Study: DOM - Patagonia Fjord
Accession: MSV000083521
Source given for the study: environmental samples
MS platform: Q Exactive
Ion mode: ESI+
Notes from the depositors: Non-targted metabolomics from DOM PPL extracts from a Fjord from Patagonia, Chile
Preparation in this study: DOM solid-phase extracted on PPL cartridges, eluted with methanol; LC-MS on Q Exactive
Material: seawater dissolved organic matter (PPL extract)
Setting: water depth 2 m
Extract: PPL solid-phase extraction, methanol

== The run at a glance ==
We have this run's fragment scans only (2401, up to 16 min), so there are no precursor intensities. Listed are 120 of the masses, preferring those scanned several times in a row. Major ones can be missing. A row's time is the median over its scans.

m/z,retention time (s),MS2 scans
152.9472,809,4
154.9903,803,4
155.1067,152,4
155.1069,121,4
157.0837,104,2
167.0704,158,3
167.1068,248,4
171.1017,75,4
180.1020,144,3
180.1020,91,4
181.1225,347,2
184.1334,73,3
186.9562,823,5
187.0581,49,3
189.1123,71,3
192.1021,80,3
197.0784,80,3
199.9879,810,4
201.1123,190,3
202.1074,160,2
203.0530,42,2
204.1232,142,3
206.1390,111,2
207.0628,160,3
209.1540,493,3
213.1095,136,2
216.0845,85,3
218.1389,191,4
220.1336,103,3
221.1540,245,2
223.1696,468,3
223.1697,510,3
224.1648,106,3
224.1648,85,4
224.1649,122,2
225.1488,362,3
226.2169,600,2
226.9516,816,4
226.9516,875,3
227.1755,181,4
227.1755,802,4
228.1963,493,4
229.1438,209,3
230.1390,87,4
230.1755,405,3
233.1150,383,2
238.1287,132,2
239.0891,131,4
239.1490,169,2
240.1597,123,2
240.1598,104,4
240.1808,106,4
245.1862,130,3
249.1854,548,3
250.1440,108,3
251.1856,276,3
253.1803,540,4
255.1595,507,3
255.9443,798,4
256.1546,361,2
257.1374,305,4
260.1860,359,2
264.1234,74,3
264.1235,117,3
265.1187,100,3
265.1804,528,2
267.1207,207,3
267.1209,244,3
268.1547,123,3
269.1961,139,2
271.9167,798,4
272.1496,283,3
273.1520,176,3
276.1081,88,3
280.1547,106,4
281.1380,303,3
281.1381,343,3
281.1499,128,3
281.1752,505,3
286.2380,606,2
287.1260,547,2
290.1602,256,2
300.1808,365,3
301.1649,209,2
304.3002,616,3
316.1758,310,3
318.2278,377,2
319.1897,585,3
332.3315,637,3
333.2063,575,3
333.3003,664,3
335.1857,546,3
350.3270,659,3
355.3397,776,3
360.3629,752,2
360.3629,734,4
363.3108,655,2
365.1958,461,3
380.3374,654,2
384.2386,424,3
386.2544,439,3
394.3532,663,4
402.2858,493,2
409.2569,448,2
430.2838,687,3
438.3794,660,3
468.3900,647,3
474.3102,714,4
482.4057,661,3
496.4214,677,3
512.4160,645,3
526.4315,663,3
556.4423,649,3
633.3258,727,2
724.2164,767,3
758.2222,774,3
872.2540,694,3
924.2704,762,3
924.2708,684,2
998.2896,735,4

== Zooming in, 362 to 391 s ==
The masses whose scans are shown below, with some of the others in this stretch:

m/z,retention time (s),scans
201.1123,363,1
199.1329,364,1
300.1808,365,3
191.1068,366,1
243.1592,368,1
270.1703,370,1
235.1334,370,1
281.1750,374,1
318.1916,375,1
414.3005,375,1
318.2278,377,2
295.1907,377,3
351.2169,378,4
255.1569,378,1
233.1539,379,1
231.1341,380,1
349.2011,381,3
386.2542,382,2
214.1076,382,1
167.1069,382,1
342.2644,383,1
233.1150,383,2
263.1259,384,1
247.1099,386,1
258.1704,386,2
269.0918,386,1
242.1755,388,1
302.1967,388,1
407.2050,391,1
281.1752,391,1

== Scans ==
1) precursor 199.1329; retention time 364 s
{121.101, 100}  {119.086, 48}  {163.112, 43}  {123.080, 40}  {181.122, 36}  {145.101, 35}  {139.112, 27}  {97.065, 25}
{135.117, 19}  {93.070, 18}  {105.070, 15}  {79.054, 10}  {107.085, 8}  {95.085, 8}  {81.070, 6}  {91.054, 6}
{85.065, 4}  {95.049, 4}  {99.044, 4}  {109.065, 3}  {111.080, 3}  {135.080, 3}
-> Ion C11H19O3+, likely [M+H]+ of C11H18O3; structure open.
Peaks: m/z 181.122 C11H17O2+; m/z 163.112 C11H15O+; m/z 145.101 C11H13+; m/z 139.112 C9H15O+; m/z 135.117 C10H15+; m/z 119.086 C9H11+; m/z 107.085 C8H11+; m/z 105.070 C8H9+; m/z 97.065 C6H9O+; m/z 95.085 C7H11+; m/z 93.070 C7H9+; m/z 91.054 C7H7+; m/z 85.065 C5H9O+; m/z 81.070 C6H9+; m/z 79.054 C6H7+

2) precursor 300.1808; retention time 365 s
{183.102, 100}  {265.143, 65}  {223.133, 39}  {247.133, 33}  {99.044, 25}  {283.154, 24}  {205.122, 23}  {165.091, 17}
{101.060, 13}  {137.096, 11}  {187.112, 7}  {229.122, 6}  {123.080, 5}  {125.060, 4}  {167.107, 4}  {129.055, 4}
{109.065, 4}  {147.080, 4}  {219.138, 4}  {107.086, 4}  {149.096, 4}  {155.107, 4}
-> Ion C15H26NO5+, likely [M+NH4]+ of C15H22O5; structure open.
Peaks: m/z 283.154 C15H23O5+; m/z 265.143 C15H21O4+; m/z 247.133 C15H19O3+; m/z 229.122 C15H17O2+; m/z 223.133 C13H19O3+; m/z 205.122 C13H17O2+; m/z 187.112 C13H15O+; m/z 183.102 C10H15O3+; m/z 167.107 C10H15O2+; m/z 165.091 C10H13O2+; m/z 147.080 C10H11O+; m/z 137.096 C9H13O+; m/z 129.055 C6H9O3+; m/z 125.060 C7H9O2+; m/z 109.065 C7H9O+; m/z 101.060 C5H9O2+; m/z 99.044 C5H7O2+

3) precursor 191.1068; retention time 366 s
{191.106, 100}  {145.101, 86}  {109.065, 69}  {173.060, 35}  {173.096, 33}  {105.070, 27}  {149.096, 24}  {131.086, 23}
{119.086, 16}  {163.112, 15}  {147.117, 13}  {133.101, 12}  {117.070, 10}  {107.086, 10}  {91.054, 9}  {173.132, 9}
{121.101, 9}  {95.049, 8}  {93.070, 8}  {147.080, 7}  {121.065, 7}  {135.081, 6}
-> The ion is C12H15O2+.
Peaks: m/z 191.106 C12H15O2+ precursor; m/z 173.096 C12H13O+; m/z 163.112 C11H15O+; m/z 147.117 C11H15+; m/z 147.080 C10H11O+; m/z 145.101 C11H13+; m/z 131.086 C10H11+; m/z 121.065 C8H9O+; m/z 119.086 C9H11+; m/z 117.070 C9H9+; m/z 109.065 C7H9O+; m/z 107.086 C8H11+; m/z 105.070 C8H9+; m/z 95.049 C6H7O+; m/z 93.070 C7H9+; m/z 91.054 C7H7+

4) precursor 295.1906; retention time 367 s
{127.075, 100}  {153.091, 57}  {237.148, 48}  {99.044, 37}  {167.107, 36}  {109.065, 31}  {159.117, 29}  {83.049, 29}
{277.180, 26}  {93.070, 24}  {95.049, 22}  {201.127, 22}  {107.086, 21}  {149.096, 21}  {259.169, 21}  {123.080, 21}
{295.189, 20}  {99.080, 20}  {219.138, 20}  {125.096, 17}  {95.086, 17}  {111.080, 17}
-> Ion C17H27O4+, likely [M+H]+ of C17H26O4; structure open.
Peaks: m/z 295.189 C17H27O4+ precursor; m/z 277.180 C17H25O3+; m/z 259.169 C17H23O2+; m/z 237.148 C14H21O3+; m/z 219.138 C14H19O2+; m/z 201.127 C14H17O+; m/z 167.107 C10H15O2+; m/z 159.117 C12H15+; m/z 153.091 C9H13O2+; m/z 127.075 C7H11O2+; m/z 125.096 C8H13O+; m/z 111.080 C7H11O+; m/z 109.065 C7H9O+; m/z 107.086 C8H11+; m/z 99.080 C6H11O+; m/z 99.044 C5H7O2+; m/z 95.086 C7H11+; m/z 95.049 C6H7O+; m/z 93.070 C7H9+; m/z 83.049 C5H7O+

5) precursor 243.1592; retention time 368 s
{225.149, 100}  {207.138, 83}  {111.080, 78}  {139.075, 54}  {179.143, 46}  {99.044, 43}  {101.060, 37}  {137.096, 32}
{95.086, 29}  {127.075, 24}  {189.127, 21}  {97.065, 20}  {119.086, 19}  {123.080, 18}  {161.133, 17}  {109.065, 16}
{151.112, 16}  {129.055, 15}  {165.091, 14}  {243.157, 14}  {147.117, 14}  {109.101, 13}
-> The ion is C13H23O4+.
Peaks: m/z 243.157 C13H23O4+ precursor; m/z 225.149 C13H21O3+; m/z 207.138 C13H19O2+; m/z 189.127 C13H17O+; m/z 179.143 C12H19O+; m/z 165.091 C10H13O2+; m/z 161.133 C12H17+; m/z 151.112 C10H15O+; m/z 147.117 C11H15+; m/z 139.075 C8H11O2+; m/z 137.096 C9H13O+; m/z 129.055 C6H9O3+; m/z 127.075 C7H11O2+; m/z 119.086 C9H11+; m/z 111.080 C7H11O+; m/z 109.101 C8H13+; m/z 109.065 C7H9O+; m/z 101.060 C5H9O2+; m/z 99.044 C5H7O2+; m/z 97.065 C6H9O+; m/z 95.086 C7H11+

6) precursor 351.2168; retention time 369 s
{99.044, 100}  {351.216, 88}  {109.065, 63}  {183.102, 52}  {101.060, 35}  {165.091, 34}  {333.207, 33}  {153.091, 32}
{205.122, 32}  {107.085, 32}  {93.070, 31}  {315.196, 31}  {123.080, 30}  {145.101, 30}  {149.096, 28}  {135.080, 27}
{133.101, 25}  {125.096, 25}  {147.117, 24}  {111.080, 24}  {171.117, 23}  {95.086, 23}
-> The ion is C20H31O5+.
Peaks: m/z 351.216 C20H31O5+ precursor; m/z 333.207 C20H29O4+; m/z 315.196 C20H27O3+; m/z 205.122 C13H17O2+; m/z 183.102 C10H15O3+; m/z 171.117 C13H15+; m/z 165.091 C10H13O2+; m/z 153.091 C9H13O2+; m/z 147.117 C11H15+; m/z 145.101 C11H13+; m/z 125.096 C8H13O+; m/z 111.080 C7H11O+; m/z 109.065 C7H9O+; m/z 107.085 C8H11+; m/z 101.060 C5H9O2+; m/z 99.044 C5H7O2+; m/z 95.086 C7H11+; m/z 93.070 C7H9+

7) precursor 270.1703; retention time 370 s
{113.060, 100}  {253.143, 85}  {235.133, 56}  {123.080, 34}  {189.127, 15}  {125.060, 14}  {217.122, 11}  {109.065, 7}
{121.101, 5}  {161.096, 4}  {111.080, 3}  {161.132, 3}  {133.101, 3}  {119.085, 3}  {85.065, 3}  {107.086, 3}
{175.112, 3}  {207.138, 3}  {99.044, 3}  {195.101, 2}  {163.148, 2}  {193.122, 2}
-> The ion is C14H24NO4+.
Peaks: m/z 253.143 C14H21O4+; m/z 235.133 C14H19O3+; m/z 217.122 C14H17O2+; m/z 189.127 C13H17O+; m/z 125.060 C7H9O2+; m/z 113.060 C6H9O2+; m/z 109.065 C7H9O+

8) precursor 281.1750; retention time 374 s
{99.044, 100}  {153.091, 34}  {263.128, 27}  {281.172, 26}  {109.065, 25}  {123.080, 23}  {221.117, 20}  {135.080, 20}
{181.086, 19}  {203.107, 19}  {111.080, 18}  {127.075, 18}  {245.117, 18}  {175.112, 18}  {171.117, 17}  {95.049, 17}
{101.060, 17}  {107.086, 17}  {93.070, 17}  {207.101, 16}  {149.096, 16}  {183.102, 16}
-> The ion is C16H25O4+.
Peaks: m/z 281.172 C16H25O4+ precursor; m/z 221.117 C13H17O3+; m/z 207.101 C12H15O3+; m/z 203.107 C13H15O2+; m/z 183.102 C10H15O3+; m/z 181.086 C10H13O3+; m/z 175.112 C12H15O+; m/z 171.117 C13H15+; m/z 153.091 C9H13O2+; m/z 127.075 C7H11O2+; m/z 111.080 C7H11O+; m/z 109.065 C7H9O+; m/z 107.086 C8H11+; m/z 101.060 C5H9O2+; m/z 99.044 C5H7O2+; m/z 95.049 C6H7O+; m/z 93.070 C7H9+

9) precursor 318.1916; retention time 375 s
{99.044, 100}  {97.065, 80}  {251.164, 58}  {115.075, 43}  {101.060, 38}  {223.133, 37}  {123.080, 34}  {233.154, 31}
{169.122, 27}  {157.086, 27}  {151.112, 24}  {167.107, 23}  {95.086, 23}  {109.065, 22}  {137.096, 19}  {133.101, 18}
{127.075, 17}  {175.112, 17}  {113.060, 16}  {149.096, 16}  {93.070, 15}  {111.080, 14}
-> Ion formula probably C15H28NO6+.
Peaks: m/z 223.133 C13H19O3+; m/z 175.112 C12H15O+; m/z 169.122 C10H17O2+; m/z 167.107 C10H15O2+; m/z 157.086 C8H13O3+; m/z 151.112 C10H15O+; m/z 137.096 C9H13O+; m/z 127.075 C7H11O2+; m/z 115.075 C6H11O2+; m/z 113.060 C6H9O2+; m/z 111.080 C7H11O+; m/z 109.065 C7H9O+; m/z 101.060 C5H9O2+; m/z 99.044 C5H7O2+; m/z 97.065 C6H9O+; m/z 95.086 C7H11+; m/z 93.070 C7H9+

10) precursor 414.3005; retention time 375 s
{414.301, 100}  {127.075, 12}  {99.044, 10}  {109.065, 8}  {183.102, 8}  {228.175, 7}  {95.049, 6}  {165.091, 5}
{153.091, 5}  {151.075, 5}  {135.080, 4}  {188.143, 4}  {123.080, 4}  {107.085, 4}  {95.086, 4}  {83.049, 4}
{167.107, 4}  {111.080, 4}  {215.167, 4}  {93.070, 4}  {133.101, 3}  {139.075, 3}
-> Ion formula probably C26H40NO3+.
Peaks: m/z 414.301 C26H40NO3+ precursor; m/z 228.175 C16H22N+; m/z 215.167 C15H21N+•; m/z 188.143 C13H18N+; m/z 183.102 C10H15O3+; m/z 167.107 C10H15O2+; m/z 165.091 C10H13O2+; m/z 153.091 C9H13O2+; m/z 151.075 C9H11O2+; m/z 139.075 C8H11O2+; m/z 127.075 C7H11O2+; m/z 111.080 C7H11O+; m/z 109.065 C7H9O+; m/z 107.085 C8H11+; m/z 99.044 C5H7O2+; m/z 95.086 C7H11+; m/z 95.049 C6H7O+; m/z 93.070 C7H9+; m/z 83.049 C5H7O+

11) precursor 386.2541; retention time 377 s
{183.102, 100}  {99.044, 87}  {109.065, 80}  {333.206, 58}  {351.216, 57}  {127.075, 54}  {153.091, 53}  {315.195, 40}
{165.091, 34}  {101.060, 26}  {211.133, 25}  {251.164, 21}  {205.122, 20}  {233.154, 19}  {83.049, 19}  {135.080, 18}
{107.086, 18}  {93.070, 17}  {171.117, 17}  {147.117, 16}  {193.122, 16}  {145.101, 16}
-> Ion C20H36NO6+, likely [M+NH4]+ of C20H32O6; structure open.
Peaks: m/z 351.216 C20H31O5+; m/z 333.206 C20H29O4+; m/z 315.195 C20H27O3+; m/z 251.164 C15H23O3+; m/z 211.133 C12H19O3+; m/z 205.122 C13H17O2+; m/z 193.122 C12H17O2+; m/z 183.102 C10H15O3+; m/z 171.117 C13H15+; m/z 165.091 C10H13O2+; m/z 153.091 C9H13O2+; m/z 147.117 C11H15+; m/z 145.101 C11H13+; m/z 127.075 C7H11O2+; m/z 109.065 C7H9O+; m/z 107.086 C8H11+; m/z 101.060 C5H9O2+; m/z 99.044 C5H7O2+; m/z 93.070 C7H9+; m/z 83.049 C5H7O+

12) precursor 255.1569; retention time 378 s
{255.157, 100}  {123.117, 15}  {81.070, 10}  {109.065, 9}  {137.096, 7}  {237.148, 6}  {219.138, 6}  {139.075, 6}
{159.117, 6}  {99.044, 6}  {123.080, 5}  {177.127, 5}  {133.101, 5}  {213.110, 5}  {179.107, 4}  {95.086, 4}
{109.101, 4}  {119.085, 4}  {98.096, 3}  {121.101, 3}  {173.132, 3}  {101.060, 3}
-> Ion C12H24NaO4+, likely [M+Na]+ of C12H24O4; structure open. This ion alone may not settle the call.
Peaks: m/z 255.157 C12H24NaO4+ precursor; m/z 213.110 C9H18NaO4+; m/z 177.127 C12H17O+; m/z 159.117 C12H15+; m/z 139.075 C8H11O2+; m/z 137.096 C9H13O+; m/z 123.117 C9H15+; m/z 119.085 C9H11+; m/z 109.101 C8H13+; m/z 109.065 C7H9O+; m/z 101.060 C5H9O2+; m/z 99.044 C5H7O2+; m/z 95.086 C7H11+; m/z 81.070 C6H9+

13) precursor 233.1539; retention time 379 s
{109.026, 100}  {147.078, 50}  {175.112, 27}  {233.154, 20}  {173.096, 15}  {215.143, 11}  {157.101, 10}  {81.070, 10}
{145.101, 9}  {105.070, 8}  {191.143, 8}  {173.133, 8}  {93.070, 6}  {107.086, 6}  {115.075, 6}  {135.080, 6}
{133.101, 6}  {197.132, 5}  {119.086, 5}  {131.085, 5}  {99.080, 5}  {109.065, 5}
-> The ion is C15H21O2+.

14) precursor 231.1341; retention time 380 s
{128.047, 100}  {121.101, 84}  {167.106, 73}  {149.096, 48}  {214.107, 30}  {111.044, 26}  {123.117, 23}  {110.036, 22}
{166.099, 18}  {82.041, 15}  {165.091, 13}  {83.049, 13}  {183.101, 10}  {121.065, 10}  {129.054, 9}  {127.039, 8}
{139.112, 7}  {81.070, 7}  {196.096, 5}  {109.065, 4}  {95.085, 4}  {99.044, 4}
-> Ion C10H19N2O4+, likely [M+NH4]+ of C10H15NO4; structure open.
Peaks: m/z 214.107 C10H16NO4+; m/z 196.096 C10H14NO3+; m/z 139.112 C9H15O+; m/z 129.054 C6H9O3+; m/z 127.039 C6H7O3+; m/z 123.117 C9H15+; m/z 121.065 C8H9O+; m/z 111.044 C6H7O2+; m/z 110.036 C6H6O2+•; m/z 109.065 C7H9O+; m/z 83.049 C5H7O+; m/z 81.070 C6H9+

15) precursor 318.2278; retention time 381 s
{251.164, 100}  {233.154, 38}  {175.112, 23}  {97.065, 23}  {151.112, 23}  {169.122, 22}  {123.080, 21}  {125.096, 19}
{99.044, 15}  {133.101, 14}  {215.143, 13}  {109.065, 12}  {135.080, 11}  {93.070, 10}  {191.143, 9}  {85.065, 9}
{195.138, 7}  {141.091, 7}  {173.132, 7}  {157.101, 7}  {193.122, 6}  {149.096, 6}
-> Ion C16H32NO5+, likely [M+NH4]+ of C16H28O5; structure open.
Peaks: m/z 251.164 C15H23O3+; m/z 233.154 C15H21O2+; m/z 215.143 C15H19O+; m/z 191.143 C13H19O+; m/z 173.132 C13H17+; m/z 169.122 C10H17O2+; m/z 157.101 C12H13+; m/z 151.112 C10H15O+; m/z 141.091 C8H13O2+; m/z 125.096 C8H13O+; m/z 109.065 C7H9O+; m/z 99.044 C5H7O2+; m/z 97.065 C6H9O+; m/z 93.070 C7H9+; m/z 85.065 C5H9O+

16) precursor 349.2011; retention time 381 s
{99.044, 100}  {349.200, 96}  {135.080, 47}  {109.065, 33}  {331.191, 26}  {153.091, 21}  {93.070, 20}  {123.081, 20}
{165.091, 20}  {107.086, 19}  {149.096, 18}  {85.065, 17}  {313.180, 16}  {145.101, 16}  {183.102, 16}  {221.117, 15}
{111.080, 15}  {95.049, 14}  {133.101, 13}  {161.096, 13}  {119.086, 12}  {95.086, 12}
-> The ion is C20H29O5+.
Peaks: m/z 349.200 C20H29O5+ precursor; m/z 331.191 C20H27O4+; m/z 313.180 C20H25O3+; m/z 221.117 C13H17O3+; m/z 183.102 C10H15O3+; m/z 165.091 C10H13O2+; m/z 161.096 C11H13O+; m/z 153.091 C9H13O2+; m/z 145.101 C11H13+; m/z 119.086 C9H11+; m/z 111.080 C7H11O+; m/z 109.065 C7H9O+; m/z 107.086 C8H11+; m/z 99.044 C5H7O2+; m/z 95.086 C7H11+; m/z 95.049 C6H7O+; m/z 93.070 C7H9+; m/z 85.065 C5H9O+

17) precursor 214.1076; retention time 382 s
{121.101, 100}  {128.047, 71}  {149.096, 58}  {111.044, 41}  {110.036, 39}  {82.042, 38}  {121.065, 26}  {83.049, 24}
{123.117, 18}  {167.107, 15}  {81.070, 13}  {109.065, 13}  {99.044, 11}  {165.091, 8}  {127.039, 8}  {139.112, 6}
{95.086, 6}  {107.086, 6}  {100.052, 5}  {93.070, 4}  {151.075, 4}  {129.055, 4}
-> Comes out with scan 14, and the two masses fit one molecule, C10H15NO4, as [M+NH4]+ there and [M+H]+ here. That would make the ion C10H16NO4+.
Peaks: m/z 151.075 C9H11O2+; m/z 139.112 C9H15O+; m/z 127.039 C6H7O3+; m/z 123.117 C9H15+; m/z 121.065 C8H9O+; m/z 111.044 C6H7O2+; m/z 110.036 C6H6O2+•; m/z 109.065 C7H9O+; m/z 107.086 C8H11+; m/z 99.044 C5H7O2+; m/z 95.086 C7H11+; m/z 93.070 C7H9+; m/z 83.049 C5H7O+; m/z 81.070 C6H9+

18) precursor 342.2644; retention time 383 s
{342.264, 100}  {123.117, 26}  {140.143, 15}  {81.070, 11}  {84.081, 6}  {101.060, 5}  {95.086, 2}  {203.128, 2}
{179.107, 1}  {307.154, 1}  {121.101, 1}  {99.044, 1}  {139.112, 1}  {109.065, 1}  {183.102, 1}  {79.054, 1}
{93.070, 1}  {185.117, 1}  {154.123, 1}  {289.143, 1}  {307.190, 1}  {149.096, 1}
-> The ion is C19H36NO4+.
Peaks: m/z 342.264 C19H36NO4+ precursor; m/z 203.128 C10H19O4+; m/z 179.107 C11H15O2+; m/z 140.143 C9H18N+; m/z 123.117 C9H15+; m/z 101.060 C5H9O2+; m/z 95.086 C7H11+; m/z 84.081 C5H10N+; m/z 81.070 C6H9+

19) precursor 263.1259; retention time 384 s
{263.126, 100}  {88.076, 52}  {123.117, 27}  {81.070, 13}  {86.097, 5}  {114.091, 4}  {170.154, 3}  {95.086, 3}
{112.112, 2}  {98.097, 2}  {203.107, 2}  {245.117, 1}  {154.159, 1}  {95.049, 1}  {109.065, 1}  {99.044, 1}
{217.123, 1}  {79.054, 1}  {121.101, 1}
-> Low-mass fragments fit 123.117 C9H15+, 114.091 C6H12NO+, 95.086 C7H11+, 88.076 C4H10NO+, 86.097 C5H12N+, 81.070 C6H9+. No confident formula. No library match.

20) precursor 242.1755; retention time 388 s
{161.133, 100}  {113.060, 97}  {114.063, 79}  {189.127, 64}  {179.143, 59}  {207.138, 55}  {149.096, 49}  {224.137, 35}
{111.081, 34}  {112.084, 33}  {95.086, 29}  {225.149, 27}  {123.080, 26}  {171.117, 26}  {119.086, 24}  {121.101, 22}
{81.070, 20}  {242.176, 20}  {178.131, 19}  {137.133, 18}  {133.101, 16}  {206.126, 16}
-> Ion C13H24NO3+, likely [M+NH4]+ of C13H20O3; structure open.
Peaks: m/z 242.176 C13H24NO3+ precursor; m/z 225.149 C13H21O3+; m/z 207.138 C13H19O2+; m/z 189.127 C13H17O+; m/z 179.143 C12H19O+; m/z 171.117 C13H15+; m/z 161.133 C12H17+; m/z 137.133 C10H17+; m/z 119.086 C9H11+; m/z 113.060 C6H9O2+; m/z 111.081 C7H11O+; m/z 95.086 C7H11+; m/z 81.070 C6H9+

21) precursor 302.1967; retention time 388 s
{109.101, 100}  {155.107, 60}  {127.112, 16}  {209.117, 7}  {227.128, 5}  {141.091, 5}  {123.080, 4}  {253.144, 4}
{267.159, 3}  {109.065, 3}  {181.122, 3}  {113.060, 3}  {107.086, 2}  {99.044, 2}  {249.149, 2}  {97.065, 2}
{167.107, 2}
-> The ion is C15H28NO5+.
Peaks: m/z 227.128 C12H19O4+; m/z 209.117 C12H17O3+; m/z 155.107 C9H15O2+; m/z 141.091 C8H13O2+; m/z 127.112 C8H15O+; m/z 109.101 C8H13+

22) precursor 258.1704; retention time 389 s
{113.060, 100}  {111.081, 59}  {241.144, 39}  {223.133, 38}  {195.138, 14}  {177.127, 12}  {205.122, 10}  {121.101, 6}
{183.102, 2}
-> The ion is C13H24NO4+. Class: Lactones.
Peaks: m/z 241.144 C13H21O4+; m/z 223.133 C13H19O3+; m/z 205.122 C13H17O2+; m/z 195.138 C12H19O2+; m/z 177.127 C12H17O+; m/z 113.060 C6H9O2+; m/z 111.081 C7H11O+

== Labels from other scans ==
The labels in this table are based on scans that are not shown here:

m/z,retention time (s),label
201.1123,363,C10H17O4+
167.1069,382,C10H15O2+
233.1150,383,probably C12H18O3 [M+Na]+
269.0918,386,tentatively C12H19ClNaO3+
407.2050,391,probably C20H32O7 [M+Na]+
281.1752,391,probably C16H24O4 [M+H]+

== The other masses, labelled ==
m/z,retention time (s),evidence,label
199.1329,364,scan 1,probably C11H18O3 [M+H]+
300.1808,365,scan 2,probably C15H22O5 [M+NH4]+
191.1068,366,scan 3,C12H15O2+
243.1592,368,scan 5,C13H23O4+
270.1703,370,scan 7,C14H24NO4+
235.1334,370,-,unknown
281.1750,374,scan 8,C16H25O4+
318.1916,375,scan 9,tentatively C15H28NO6+
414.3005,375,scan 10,tentatively C26H40NO3+
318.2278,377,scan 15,probably C16H28O5 [M+NH4]+
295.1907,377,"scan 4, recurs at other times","probably C17H26O4 [M+H]+ (perhaps background, or a peak's tail)"
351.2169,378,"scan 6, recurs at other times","C20H31O5+ (perhaps background, or a peak's tail)"
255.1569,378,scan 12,probably C12H24O4 [M+Na]+
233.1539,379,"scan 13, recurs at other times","probably C15H21O2+ (perhaps background, or a peak's tail)"
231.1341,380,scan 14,probably C10H15NO4 [M+NH4]+
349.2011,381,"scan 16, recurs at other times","C20H29O5+ (perhaps background, or a peak's tail)"
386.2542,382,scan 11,probably C20H32O6 [M+NH4]+
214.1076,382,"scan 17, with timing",probably [M+H]+ of the molecule that gives 231.1341 (C10H15NO4)
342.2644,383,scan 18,C19H36NO4+
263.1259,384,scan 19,unknown
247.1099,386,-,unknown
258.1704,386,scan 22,C13H24NO4+
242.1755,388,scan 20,probably C13H20O3 [M+NH4]+
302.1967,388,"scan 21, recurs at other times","C15H28NO5+ (perhaps background, or a peak's tail)"

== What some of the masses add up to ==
- At 380 s, 2 masses probably come from one molecule, C10H15NO4: 231.1341 [M+NH4]+ and 214.1076 [M+H]+.